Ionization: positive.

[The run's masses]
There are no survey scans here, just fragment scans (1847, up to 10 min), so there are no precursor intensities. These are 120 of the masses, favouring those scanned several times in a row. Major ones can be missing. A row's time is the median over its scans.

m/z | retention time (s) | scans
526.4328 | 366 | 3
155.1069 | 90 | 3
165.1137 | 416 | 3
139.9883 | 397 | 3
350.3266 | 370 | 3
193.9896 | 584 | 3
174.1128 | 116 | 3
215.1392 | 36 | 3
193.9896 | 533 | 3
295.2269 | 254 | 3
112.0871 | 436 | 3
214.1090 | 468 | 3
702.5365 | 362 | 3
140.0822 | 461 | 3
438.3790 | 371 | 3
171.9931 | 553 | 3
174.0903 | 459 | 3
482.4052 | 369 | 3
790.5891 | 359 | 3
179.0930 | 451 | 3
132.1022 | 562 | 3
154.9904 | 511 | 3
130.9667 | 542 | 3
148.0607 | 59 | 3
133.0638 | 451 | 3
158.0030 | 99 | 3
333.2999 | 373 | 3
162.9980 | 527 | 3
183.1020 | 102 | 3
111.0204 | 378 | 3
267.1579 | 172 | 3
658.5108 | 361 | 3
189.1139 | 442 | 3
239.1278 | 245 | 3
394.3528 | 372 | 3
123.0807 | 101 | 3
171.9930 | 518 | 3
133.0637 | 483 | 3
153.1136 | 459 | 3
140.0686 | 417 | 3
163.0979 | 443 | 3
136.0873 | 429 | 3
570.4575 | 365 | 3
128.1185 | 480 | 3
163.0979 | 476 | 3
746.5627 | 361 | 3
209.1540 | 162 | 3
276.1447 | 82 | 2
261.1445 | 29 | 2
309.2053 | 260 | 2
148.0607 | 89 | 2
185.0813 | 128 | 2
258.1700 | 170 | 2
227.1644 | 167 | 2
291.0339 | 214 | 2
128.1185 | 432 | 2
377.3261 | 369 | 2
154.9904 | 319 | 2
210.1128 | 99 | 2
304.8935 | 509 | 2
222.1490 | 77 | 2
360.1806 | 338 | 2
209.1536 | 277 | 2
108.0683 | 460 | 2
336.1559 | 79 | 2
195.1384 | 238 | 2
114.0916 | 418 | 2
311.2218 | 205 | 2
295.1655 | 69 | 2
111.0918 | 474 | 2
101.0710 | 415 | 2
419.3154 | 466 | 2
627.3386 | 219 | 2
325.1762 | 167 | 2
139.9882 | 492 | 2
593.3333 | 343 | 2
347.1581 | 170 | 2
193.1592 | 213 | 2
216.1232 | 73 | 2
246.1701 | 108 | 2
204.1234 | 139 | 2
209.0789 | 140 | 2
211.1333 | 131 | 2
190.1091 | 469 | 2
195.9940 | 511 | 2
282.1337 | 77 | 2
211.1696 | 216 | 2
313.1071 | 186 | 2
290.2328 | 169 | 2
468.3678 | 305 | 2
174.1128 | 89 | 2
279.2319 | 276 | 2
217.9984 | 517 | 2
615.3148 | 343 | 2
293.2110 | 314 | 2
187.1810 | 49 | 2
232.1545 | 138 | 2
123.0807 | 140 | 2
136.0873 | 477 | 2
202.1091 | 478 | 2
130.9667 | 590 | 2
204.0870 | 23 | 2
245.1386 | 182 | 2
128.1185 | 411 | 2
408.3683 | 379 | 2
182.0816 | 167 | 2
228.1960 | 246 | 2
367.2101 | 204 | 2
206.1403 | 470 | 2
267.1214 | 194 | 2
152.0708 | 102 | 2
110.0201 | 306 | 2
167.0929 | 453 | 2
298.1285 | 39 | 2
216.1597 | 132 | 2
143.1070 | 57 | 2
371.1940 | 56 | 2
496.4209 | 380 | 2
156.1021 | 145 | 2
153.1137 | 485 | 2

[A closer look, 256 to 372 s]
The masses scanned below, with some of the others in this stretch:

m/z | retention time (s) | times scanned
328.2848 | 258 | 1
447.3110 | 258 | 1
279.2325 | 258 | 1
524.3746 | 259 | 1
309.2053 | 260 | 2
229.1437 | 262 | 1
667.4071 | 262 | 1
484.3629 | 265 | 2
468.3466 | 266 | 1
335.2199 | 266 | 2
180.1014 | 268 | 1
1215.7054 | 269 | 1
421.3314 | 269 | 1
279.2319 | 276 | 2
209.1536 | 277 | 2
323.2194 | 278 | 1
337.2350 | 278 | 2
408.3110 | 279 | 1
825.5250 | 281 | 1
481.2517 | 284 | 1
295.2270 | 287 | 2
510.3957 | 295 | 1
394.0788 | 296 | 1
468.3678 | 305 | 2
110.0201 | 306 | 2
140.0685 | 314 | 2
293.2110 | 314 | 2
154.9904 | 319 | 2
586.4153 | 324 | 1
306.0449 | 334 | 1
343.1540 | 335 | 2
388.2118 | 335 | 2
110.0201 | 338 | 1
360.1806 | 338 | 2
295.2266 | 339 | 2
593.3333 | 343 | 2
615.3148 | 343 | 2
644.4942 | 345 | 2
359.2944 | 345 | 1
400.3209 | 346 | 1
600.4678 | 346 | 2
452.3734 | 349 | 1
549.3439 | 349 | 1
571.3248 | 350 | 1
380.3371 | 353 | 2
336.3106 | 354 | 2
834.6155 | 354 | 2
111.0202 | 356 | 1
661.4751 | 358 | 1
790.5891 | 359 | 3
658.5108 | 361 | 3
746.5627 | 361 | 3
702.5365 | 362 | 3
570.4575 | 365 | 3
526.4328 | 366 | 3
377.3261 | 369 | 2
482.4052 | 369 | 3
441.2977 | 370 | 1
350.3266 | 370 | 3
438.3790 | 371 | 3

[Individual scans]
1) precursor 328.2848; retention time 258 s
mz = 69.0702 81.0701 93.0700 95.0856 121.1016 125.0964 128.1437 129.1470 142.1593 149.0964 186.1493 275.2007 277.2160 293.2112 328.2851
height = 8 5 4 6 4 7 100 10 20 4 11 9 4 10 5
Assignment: The ion is C19H38NO3+. Estimated probability 0.97.
Peak assignments: 328.2851 = C19H38NO3+ precursor; 186.1493 = C10H20NO2+; 149.0964 = C10H13O+; 142.1593 = C9H20N+; 128.1437 = C8H18N+; 125.0964 = C8H13O+; 121.1016 = C9H13+; 95.0856 = C7H11+; 93.0700 = C7H9+; 81.0701 = C6H9+; 69.0702 = C5H9+

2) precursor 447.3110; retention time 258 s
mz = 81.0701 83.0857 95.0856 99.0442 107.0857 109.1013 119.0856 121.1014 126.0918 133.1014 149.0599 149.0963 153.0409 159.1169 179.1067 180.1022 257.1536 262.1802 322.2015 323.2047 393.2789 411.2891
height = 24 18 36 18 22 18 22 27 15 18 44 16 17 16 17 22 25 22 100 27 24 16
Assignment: Tentative composition C27H43O5+. Estimated probability 0.59.
Peak assignments: 411.2891 = C27H39O3+ (2 H2O lost); 393.2789 = C27H37O2+ (3 H2O lost); 257.1536 = C17H21O2+; 179.1067 = C11H15O2+; 159.1169 = C12H15+; 149.0963 = C10H13O+; 149.0599 = C9H9O2+; 133.1014 = C10H13+; 121.1014 = C9H13+; 119.0856 = C9H11+; 109.1013 = C8H13+; 107.0857 = C8H11+; 99.0442 = C5H7O2+; 95.0856 = C7H11+; 83.0857 = C6H11+; 81.0701 = C6H9+

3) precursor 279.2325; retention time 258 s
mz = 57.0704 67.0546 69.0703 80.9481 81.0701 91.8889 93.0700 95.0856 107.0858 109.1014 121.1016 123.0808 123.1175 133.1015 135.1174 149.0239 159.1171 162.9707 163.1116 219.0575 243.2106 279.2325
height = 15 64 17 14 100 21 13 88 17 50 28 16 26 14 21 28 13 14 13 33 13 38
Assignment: The ion is C18H31O2+. Estimated probability 1.00. Class: Fatty Acyls.
Peak assignments: 279.2325 = C18H31O2+ precursor; 243.2106 = C18H27+ (2 H2O lost); 163.1116 = C11H15O+; 135.1174 = C10H15+; 133.1015 = C10H13+; 123.1175 = C9H15+; 123.0808 = C8H11O+; 121.1016 = C9H13+; 109.1014 = C8H13+; 107.0858 = C8H11+; 95.0856 = C7H11+; 93.0700 = C7H9+; 81.0701 = C6H9+; 69.0703 = C5H9+; 67.0546 = C5H7+; 57.0704 = C4H9+

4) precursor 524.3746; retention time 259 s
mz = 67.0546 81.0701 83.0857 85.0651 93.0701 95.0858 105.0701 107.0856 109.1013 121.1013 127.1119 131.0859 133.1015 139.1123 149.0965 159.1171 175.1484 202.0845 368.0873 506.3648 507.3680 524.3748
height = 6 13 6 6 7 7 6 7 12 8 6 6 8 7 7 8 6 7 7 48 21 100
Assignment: Losses from the precursor: H2O to 506.3648. Fragments with one fitting formula: 159.1171 C12H15+, 149.0965 C10H13O+, 139.1123 C9H15O+, 133.1015 C10H13+, 131.0859 C10H11+, 127.1119 C8H15O+, 121.1013 C9H13+, 109.1013 C8H13+, 107.0856 C8H11+, 105.0701 C8H9+, 95.0858 C7H11+, 93.0701 C7H9+, 85.0651 C5H9O+, 83.0857 C6H11+, 81.0701 C6H9+, 67.0546 C5H7+.

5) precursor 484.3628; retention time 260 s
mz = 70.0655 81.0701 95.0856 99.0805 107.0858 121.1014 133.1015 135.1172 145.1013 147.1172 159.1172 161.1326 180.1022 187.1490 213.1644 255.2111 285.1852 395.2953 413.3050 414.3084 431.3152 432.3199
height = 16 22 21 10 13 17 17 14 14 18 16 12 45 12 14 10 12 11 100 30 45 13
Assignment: The ion is C27H50NO6+. Estimated probability 0.95. Class: Steroids and steroid derivatives.
Peak assignments: 431.3152 = C27H43O4+ (2 H2O + NH3 lost); 413.3050 = C27H41O3+; 395.2953 = C27H39O2+; 255.2111 = C19H27+; 213.1644 = C16H21+; 187.1490 = C14H19+; 180.1022 = C10H14NO2+; 161.1326 = C12H17+; 159.1172 = C12H15+; 147.1172 = C11H15+; 145.1013 = C11H13+; 135.1172 = C10H15+; 133.1015 = C10H13+; 121.1014 = C9H13+; 107.0858 = C8H11+; 99.0805 = C6H11O+; 95.0856 = C7H11+; 81.0701 = C6H9+

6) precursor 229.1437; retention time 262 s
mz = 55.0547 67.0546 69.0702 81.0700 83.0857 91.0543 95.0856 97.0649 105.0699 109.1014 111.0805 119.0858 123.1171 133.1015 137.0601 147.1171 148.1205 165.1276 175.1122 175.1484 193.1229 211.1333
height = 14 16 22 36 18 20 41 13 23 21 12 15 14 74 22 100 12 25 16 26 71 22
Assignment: Probably FA 12:2;O2, C12H20O4, as [M+H]+. Estimated probability 0.71.
Peak assignments: 211.1333 = C12H19O3+ (H2O lost); 193.1229 = C12H17O2+ (2 H2O lost); 175.1122 = C12H15O+ (3 H2O lost); 165.1276 = C11H17O+ (CH2O2 + H2O lost); 147.1171 = C11H15+; 133.1015 = C10H13+; 123.1171 = C9H15+; 119.0858 = C9H11+; 111.0805 = C7H11O+; 109.1014 = C8H13+; 105.0699 = C8H9+; 97.0649 = C6H9O+; 95.0856 = C7H11+; 91.0543 = C7H7+; 83.0857 = C6H11+; 81.0700 = C6H9+; 69.0702 = C5H9+; 67.0546 = C5H7+; 55.0547 = C4H7+

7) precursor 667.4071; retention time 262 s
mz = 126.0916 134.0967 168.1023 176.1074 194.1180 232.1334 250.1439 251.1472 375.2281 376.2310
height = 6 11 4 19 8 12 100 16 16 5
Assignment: Fragments with one fitting formula: 134.0967 C9H12N+, 126.0916 C7H12NO+. Candidate ion formulas, none certain: C37H55N4O7+ 0.16.

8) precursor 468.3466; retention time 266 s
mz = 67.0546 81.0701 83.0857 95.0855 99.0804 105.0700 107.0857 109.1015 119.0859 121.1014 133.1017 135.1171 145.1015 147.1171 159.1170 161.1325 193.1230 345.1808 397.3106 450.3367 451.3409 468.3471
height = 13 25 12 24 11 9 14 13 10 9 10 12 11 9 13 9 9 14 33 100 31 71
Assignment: Losses from the precursor: H2O to 450.3367. Fragments with one fitting formula: 161.1325 C12H17+, 159.1170 C12H15+, 147.1171 C11H15+, 145.1015 C11H13+, 135.1171 C10H15+, 133.1017 C10H13+, 121.1014 C9H13+, 119.0859 C9H11+, 109.1015 C8H13+, 107.0857 C8H11+, 105.0700 C8H9+, 99.0804 C6H11O+, 95.0855 C7H11+, 83.0857 C6H11+, 81.0701 C6H9+, 67.0546 C5H7+.

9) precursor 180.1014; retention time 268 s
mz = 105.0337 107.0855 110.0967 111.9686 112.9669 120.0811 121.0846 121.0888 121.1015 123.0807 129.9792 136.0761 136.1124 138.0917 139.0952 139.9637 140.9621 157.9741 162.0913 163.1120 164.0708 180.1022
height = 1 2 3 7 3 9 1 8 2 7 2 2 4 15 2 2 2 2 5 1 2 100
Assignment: The ion is C10H14NO2+. Estimated probability 1.00.
Peak assignments: 180.1022 = C10H14NO2+ precursor; 164.0708 = C9H10NO2+ (CH4 lost); 162.0913 = C10H12NO+ (H2O lost); 138.0917 = C8H12NO+ (C2H2O lost); 136.1124 = C9H14N+ (CO2 lost); 136.0761 = C8H10NO+ (C2H4O lost); 123.0807 = C8H11O+ (C2H3NO lost); 121.1015 = C9H13+ (CHNO2 lost); 121.0888 = C8H11N+•; 120.0811 = C8H10N+ (C2H4O2 lost); 110.0967 = C7H12N+ (C3H2O2 lost); 107.0855 = C8H11+ (C2H3NO2 lost); 105.0337 = C7H5O+ (C3H9NO lost)

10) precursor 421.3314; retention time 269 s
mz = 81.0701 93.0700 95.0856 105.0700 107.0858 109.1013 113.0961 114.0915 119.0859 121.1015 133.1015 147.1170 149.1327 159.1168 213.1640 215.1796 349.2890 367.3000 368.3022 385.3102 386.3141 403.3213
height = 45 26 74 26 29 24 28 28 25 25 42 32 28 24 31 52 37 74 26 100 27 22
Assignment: The ion is C26H45O4+. Estimated probability 1.00. Class: Steroids and steroid derivatives.
Peak assignments: 403.3213 = C26H43O3+ (H2O lost); 385.3102 = C26H41O2+ (2 H2O lost); 367.3000 = C26H39O+ (3 H2O lost); 349.2890 = C26H37+; 215.1796 = C16H23+; 213.1640 = C16H21+; 159.1168 = C12H15+; 149.1327 = C11H17+; 147.1170 = C11H15+; 133.1015 = C10H13+; 121.1015 = C9H13+; 119.0859 = C9H11+; 113.0961 = C7H13O+; 109.1013 = C8H13+; 107.0858 = C8H11+; 105.0700 = C8H9+; 95.0856 = C7H11+; 93.0700 = C7H9+; 81.0701 = C6H9+

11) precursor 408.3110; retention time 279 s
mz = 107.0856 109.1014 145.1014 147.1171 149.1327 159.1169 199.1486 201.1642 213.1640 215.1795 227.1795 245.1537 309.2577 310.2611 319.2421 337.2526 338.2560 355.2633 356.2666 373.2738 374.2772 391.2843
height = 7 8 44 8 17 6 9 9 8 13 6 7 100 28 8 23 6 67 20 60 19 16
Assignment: Formula C24H38O4, ion [M+NH4]+. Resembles 12-Ketolithocholic acid (CC(CCC(=O)O)C1CCC2C3CCC4CC(O)CCC4(C)C3CC(=O)C12C) but not peak for peak; possibly an isomer. Belongs to Lipids and lipid-like molecules > Steroids and steroid derivatives.
Peak assignments: 391.2843 = C24H39O4+ (NH3 lost); 373.2738 = C24H37O3+ (H2O + NH3 lost); 355.2633 = C24H35O2+ (2 H2O + NH3 lost); 337.2526 = C24H33O+; 309.2577 = C23H33+; 215.1795 = C16H23+; 213.1640 = C16H21+; 201.1642 = C15H21+; 199.1486 = C15H19+; 159.1169 = C12H15+; 149.1327 = C11H17+; 147.1171 = C11H15+; 145.1014 = C11H13+; 109.1014 = C8H13+; 107.0856 = C8H11+

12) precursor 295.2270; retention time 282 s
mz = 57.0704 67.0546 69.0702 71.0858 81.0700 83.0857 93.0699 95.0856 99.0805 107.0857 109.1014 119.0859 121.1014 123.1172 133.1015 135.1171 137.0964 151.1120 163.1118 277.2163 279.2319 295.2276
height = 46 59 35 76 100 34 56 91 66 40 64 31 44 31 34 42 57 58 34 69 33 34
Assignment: The ion is C18H31O3+. Estimated probability 1.00.
Peak assignments: 295.2276 = C18H31O3+ precursor; 277.2163 = C18H29O2+ (H2O lost); 163.1118 = C11H15O+; 151.1120 = C10H15O+; 137.0964 = C9H13O+; 135.1171 = C10H15+; 133.1015 = C10H13+; 123.1172 = C9H15+; 121.1014 = C9H13+; 119.0859 = C9H11+; 109.1014 = C8H13+; 107.0857 = C8H11+; 99.0805 = C6H11O+; 95.0856 = C7H11+; 93.0699 = C7H9+; 83.0857 = C6H11+; 81.0700 = C6H9+; 71.0858 = C5H11+; 69.0702 = C5H9+; 67.0546 = C5H7+; 57.0704 = C4H9+

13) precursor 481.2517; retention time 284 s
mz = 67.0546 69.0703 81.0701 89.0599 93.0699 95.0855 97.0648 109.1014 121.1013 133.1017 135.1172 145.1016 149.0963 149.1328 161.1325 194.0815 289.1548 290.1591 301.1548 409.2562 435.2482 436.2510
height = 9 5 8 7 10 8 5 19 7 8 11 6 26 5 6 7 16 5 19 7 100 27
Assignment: Candidate ion formulas, none certain: C28H37N2O3S+ 0.55. If right, neutral C28H36N2O3S, [M+H]+. Under C28H37N2O3S+: assigned product ions: 435.2482 C27H35N2OS+, 409.2562 C27H37OS+, 301.1548 C17H21N2O3+, 289.1548 C16H21N2O3+, 194.0815 C10H12NO3+, 161.1325 C12H17+, 149.1328 C11H17+, 149.0963 C10H13O+, 145.1016 C11H13+, 135.1172 C10H15+, 133.1017 C10H13+, 121.1013 C9H13+, 109.1014 C8H13+, 97.0648 C6H9O+, 95.0855 C7H11+, 93.0699 C7H9+, 81.0701 C6H9+, 69.0703 C5H9+, 67.0546 C5H7+.

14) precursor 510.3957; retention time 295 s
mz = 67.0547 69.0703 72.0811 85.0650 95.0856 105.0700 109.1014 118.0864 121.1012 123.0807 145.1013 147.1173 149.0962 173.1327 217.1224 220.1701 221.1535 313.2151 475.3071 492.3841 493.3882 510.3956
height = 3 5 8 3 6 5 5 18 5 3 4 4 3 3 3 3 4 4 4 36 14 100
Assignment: Fragments with one fitting formula: 173.1327 C13H17+, 149.0962 C10H13O+, 147.1173 C11H15+, 145.1013 C11H13+, 123.0807 C8H11O+, 121.1012 C9H13+, 118.0864 C5H12NO2+, 109.1014 C8H13+, 105.0700 C8H9+, 95.0856 C7H11+, 85.0650 C5H9O+, 72.0811 C4H10N+, 69.0703 C5H9+, 67.0547 C5H7+.

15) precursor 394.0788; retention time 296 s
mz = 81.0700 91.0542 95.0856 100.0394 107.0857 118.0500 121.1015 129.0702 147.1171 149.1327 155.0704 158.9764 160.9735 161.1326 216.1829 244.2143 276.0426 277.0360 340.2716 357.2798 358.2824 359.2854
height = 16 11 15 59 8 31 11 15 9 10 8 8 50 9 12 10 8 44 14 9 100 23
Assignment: Fragments with one fitting formula: 161.1326 C12H17+, 155.0704 C8H11O3+, 149.1327 C11H17+, 147.1171 C11H15+, 129.0702 C10H9+, 121.1015 C9H13+, 118.0500 C4H8NO3+, 107.0857 C8H11+, 100.0394 C4H6NO2+, 95.0856 C7H11+, 91.0542 C7H7+, 81.0700 C6H9+.

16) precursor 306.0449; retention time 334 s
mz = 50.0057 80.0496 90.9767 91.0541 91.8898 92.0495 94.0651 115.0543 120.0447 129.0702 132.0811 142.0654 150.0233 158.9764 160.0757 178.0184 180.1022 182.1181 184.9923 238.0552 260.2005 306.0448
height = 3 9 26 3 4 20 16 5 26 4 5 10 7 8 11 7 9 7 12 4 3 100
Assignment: Likely formula C16H13Cl2NO ([M+H]+, ion C16H14Cl2NO+). Estimated probability 0.89.
Peak assignments: 306.0448 = C16H14Cl2NO+ precursor; 238.0552 = C16H11Cl+•; 184.9923 = C9H7Cl2+; 160.0757 = C10H10NO+; 158.9764 = C7H5Cl2+; 150.0233 = C9H7Cl+•; 142.0654 = C10H8N+; 132.0811 = C9H10N+; 129.0702 = C10H9+; 120.0447 = C7H6NO+; 115.0543 = C9H7+; 94.0651 = C6H8N+; 92.0495 = C6H6N+; 91.0541 = C7H7+; 80.0496 = C5H6N+

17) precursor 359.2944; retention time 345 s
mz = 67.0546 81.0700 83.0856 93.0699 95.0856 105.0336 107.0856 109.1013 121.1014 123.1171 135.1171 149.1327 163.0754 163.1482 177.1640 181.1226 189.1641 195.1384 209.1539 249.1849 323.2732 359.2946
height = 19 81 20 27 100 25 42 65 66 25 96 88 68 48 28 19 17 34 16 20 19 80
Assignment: The ion is C24H39O2+. Estimated probability 1.00. Class: Steroids and steroid derivatives.
Peak assignments: 359.2946 = C24H39O2+ precursor; 323.2732 = C24H35+ (2 H2O lost); 249.1849 = C16H25O2+; 209.1539 = C13H21O2+; 195.1384 = C12H19O2+; 189.1641 = C14H21+; 181.1226 = C11H17O2+; 177.1640 = C13H21+; 163.1482 = C12H19+; 163.0754 = C10H11O2+; 149.1327 = C11H17+; 135.1171 = C10H15+; 123.1171 = C9H15+; 121.1014 = C9H13+; 109.1013 = C8H13+; 107.0856 = C8H11+; 105.0336 = C7H5O+; 95.0856 = C7H11+; 93.0699 = C7H9+; 83.0856 = C6H11+; 81.0700 = C6H9+; 67.0546 = C5H7+

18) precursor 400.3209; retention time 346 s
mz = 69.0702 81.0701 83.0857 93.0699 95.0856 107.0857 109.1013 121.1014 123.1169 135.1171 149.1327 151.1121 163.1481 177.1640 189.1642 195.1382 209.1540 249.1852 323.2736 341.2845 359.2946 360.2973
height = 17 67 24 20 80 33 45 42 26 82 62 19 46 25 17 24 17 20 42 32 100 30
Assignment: The ion is C26H42NO2+. Estimated probability 0.97. Class: Steroids and steroid derivatives.
Peak assignments: 359.2946 = C24H39O2+ (C2H3N lost); 341.2845 = C24H37O+ (C2H5NO lost); 323.2736 = C24H35+ (C2H7NO2 lost); 249.1852 = C16H25O2+; 209.1540 = C13H21O2+; 195.1382 = C12H19O2+; 189.1642 = C14H21+; 177.1640 = C13H21+; 163.1481 = C12H19+; 151.1121 = C10H15O+; 149.1327 = C11H17+; 135.1171 = C10H15+; 123.1169 = C9H15+; 121.1014 = C9H13+; 109.1013 = C8H13+; 107.0857 = C8H11+; 95.0856 = C7H11+; 93.0699 = C7H9+; 83.0857 = C6H11+; 81.0701 = C6H9+; 69.0702 = C5H9+

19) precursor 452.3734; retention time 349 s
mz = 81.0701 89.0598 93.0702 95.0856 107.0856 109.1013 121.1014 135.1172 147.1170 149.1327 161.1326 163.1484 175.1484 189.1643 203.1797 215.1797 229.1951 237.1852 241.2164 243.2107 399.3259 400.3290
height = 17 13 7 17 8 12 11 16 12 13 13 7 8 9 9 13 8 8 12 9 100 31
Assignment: Likely formula C27H46O4 ([M+NH4]+, ion C27H50NO4+). Estimated probability 0.92. Class: Steroids and steroid derivatives.
Peak assignments: 399.3259 = C27H43O2+ (2 H2O + NH3 lost); 243.2107 = C18H27+; 241.2164 = C15H29O2+; 237.1852 = C15H25O2+; 229.1951 = C17H25+; 215.1797 = C16H23+; 203.1797 = C15H23+; 189.1643 = C14H21+; 175.1484 = C13H19+; 163.1484 = C12H19+; 161.1326 = C12H17+; 149.1327 = C11H17+; 147.1170 = C11H15+; 135.1172 = C10H15+; 121.1014 = C9H13+; 109.1013 = C8H13+; 107.0856 = C8H11+; 95.0856 = C7H11+; 93.0702 = C7H9+; 81.0701 = C6H9+
Chance of each structure for C27H46O4 [M+NH4]+: 3beta,7beta-Dihydroxy-5beta-cholestan-26-oic acid, CC(CCCC(C)C1CCC2C3C(O)CC4CC(O)CCC4(C)C3CCC12C)C(=O)O (29%); 3beta,12alpha-Dihydroxy-5beta-cholestan-26-oic acid, CC(CCCC(C)C1CCC2C3CCC4CC(O)CCC4(C)C3CC(O)C12C)C(=O)O (10%); none of these (61%)

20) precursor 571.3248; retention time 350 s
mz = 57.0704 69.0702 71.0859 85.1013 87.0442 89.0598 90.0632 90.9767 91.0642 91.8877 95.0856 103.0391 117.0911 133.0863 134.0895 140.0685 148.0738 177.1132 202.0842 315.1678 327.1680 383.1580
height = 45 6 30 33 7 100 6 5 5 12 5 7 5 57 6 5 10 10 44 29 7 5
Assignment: Tentative composition C31H48NaO8+. Estimated probability 0.51.
Peak assignments: 117.0911 = C6H13O2+; 103.0391 = C4H7O3+; 95.0856 = C7H11+; 87.0442 = C4H7O2+; 85.1013 = C6H13+; 71.0859 = C5H11+; 69.0702 = C5H9+; 57.0704 = C4H9+

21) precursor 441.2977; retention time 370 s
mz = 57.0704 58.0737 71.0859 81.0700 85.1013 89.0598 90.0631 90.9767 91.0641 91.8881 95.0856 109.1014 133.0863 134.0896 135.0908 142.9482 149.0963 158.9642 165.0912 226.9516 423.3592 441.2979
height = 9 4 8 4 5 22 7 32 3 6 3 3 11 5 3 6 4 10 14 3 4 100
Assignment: Tentative composition C26H42NaO4+. Estimated probability 0.78.
Peak assignments: 441.2979 = C26H42NaO4+ precursor; 165.0912 = C10H13O2+; 149.0963 = C10H13O+; 109.1014 = C8H13+; 95.0856 = C7H11+; 85.1013 = C6H13+; 81.0700 = C6H9+; 71.0859 = C5H11+; 57.0704 = C4H9+

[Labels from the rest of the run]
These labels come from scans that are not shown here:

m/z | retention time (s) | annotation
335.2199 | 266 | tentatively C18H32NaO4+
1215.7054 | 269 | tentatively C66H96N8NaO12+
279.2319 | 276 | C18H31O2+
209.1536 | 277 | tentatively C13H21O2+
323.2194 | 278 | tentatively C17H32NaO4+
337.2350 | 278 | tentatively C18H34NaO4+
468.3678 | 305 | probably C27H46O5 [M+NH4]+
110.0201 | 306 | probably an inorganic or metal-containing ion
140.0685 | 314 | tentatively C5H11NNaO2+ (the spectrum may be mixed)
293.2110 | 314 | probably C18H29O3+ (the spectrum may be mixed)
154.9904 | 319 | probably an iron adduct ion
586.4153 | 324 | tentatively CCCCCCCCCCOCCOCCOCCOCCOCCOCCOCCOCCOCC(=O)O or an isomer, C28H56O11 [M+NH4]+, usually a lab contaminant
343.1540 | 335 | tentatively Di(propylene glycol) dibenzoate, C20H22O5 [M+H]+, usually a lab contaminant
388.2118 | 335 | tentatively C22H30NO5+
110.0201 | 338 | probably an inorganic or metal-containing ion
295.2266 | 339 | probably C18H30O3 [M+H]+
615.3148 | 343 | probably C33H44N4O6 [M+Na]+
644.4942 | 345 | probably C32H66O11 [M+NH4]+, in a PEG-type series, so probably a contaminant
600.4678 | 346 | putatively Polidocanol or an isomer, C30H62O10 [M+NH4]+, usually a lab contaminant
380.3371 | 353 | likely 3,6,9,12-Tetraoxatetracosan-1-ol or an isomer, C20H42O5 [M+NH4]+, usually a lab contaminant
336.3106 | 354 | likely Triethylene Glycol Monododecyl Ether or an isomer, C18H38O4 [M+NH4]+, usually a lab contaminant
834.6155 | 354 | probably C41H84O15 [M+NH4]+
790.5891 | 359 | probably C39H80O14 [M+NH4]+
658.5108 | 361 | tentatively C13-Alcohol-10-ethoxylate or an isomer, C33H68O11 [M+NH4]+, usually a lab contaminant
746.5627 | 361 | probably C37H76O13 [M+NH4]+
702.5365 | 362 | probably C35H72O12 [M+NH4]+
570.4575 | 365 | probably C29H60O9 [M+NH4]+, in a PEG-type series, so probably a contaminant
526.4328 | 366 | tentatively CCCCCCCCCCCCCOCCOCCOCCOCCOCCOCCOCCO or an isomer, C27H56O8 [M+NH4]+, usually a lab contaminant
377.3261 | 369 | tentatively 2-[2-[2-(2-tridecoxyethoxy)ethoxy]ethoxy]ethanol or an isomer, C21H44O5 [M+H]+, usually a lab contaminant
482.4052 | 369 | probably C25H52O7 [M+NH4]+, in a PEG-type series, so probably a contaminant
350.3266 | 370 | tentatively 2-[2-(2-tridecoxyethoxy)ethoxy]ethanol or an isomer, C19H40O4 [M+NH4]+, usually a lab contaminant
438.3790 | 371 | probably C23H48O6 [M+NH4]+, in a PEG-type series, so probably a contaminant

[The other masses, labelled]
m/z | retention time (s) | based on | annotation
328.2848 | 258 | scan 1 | C19H38NO3+
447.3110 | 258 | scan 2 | tentatively C27H43O5+
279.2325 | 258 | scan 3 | C18H31O2+
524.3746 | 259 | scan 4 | unknown
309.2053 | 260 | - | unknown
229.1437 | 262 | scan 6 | likely FA 12:2;O2, C12H20O4 [M+H]+
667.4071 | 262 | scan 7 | unknown
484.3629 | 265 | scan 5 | C27H50NO6+
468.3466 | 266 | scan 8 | unknown
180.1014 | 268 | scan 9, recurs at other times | C10H14NO2+ (perhaps background, or a peak's tail)
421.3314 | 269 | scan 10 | C26H45O4+
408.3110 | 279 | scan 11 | tentatively 12-Ketolithocholic acid or an isomer, C24H38O4 [M+NH4]+
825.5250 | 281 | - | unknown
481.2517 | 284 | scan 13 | unknown
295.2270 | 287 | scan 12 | C18H31O3+
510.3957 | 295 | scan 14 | unknown
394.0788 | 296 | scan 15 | unknown
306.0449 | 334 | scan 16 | probably C16H13Cl2NO [M+H]+
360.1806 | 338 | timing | probably [M+NH4]+ of the molecule that gives 343.1540 (tentatively Di(propylene glycol) dibenzoate), usually a lab contaminant
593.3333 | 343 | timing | probably [M+H]+ of the molecule that gives 615.3148 (C33H44N4O6)
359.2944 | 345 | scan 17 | C24H39O2+
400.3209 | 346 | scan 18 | C26H42NO2+
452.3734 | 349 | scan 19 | probably C27H46O4 [M+NH4]+
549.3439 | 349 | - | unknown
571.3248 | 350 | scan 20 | tentatively C31H48NaO8+
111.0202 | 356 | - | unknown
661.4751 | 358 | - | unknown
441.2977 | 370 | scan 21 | tentatively C26H42NaO4+

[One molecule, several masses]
- At 335 s, 2 masses probably come from one molecule, tentatively Di(propylene glycol) dibenzoate (C20H22O5), usually a lab contaminant: 343.1540 [M+H]+ and 360.1806 [M+NH4]+.
- At 343 s, 2 masses probably come from one molecule, C33H44N4O6: 615.3148 [M+Na]+ and 593.3333 [M+H]+.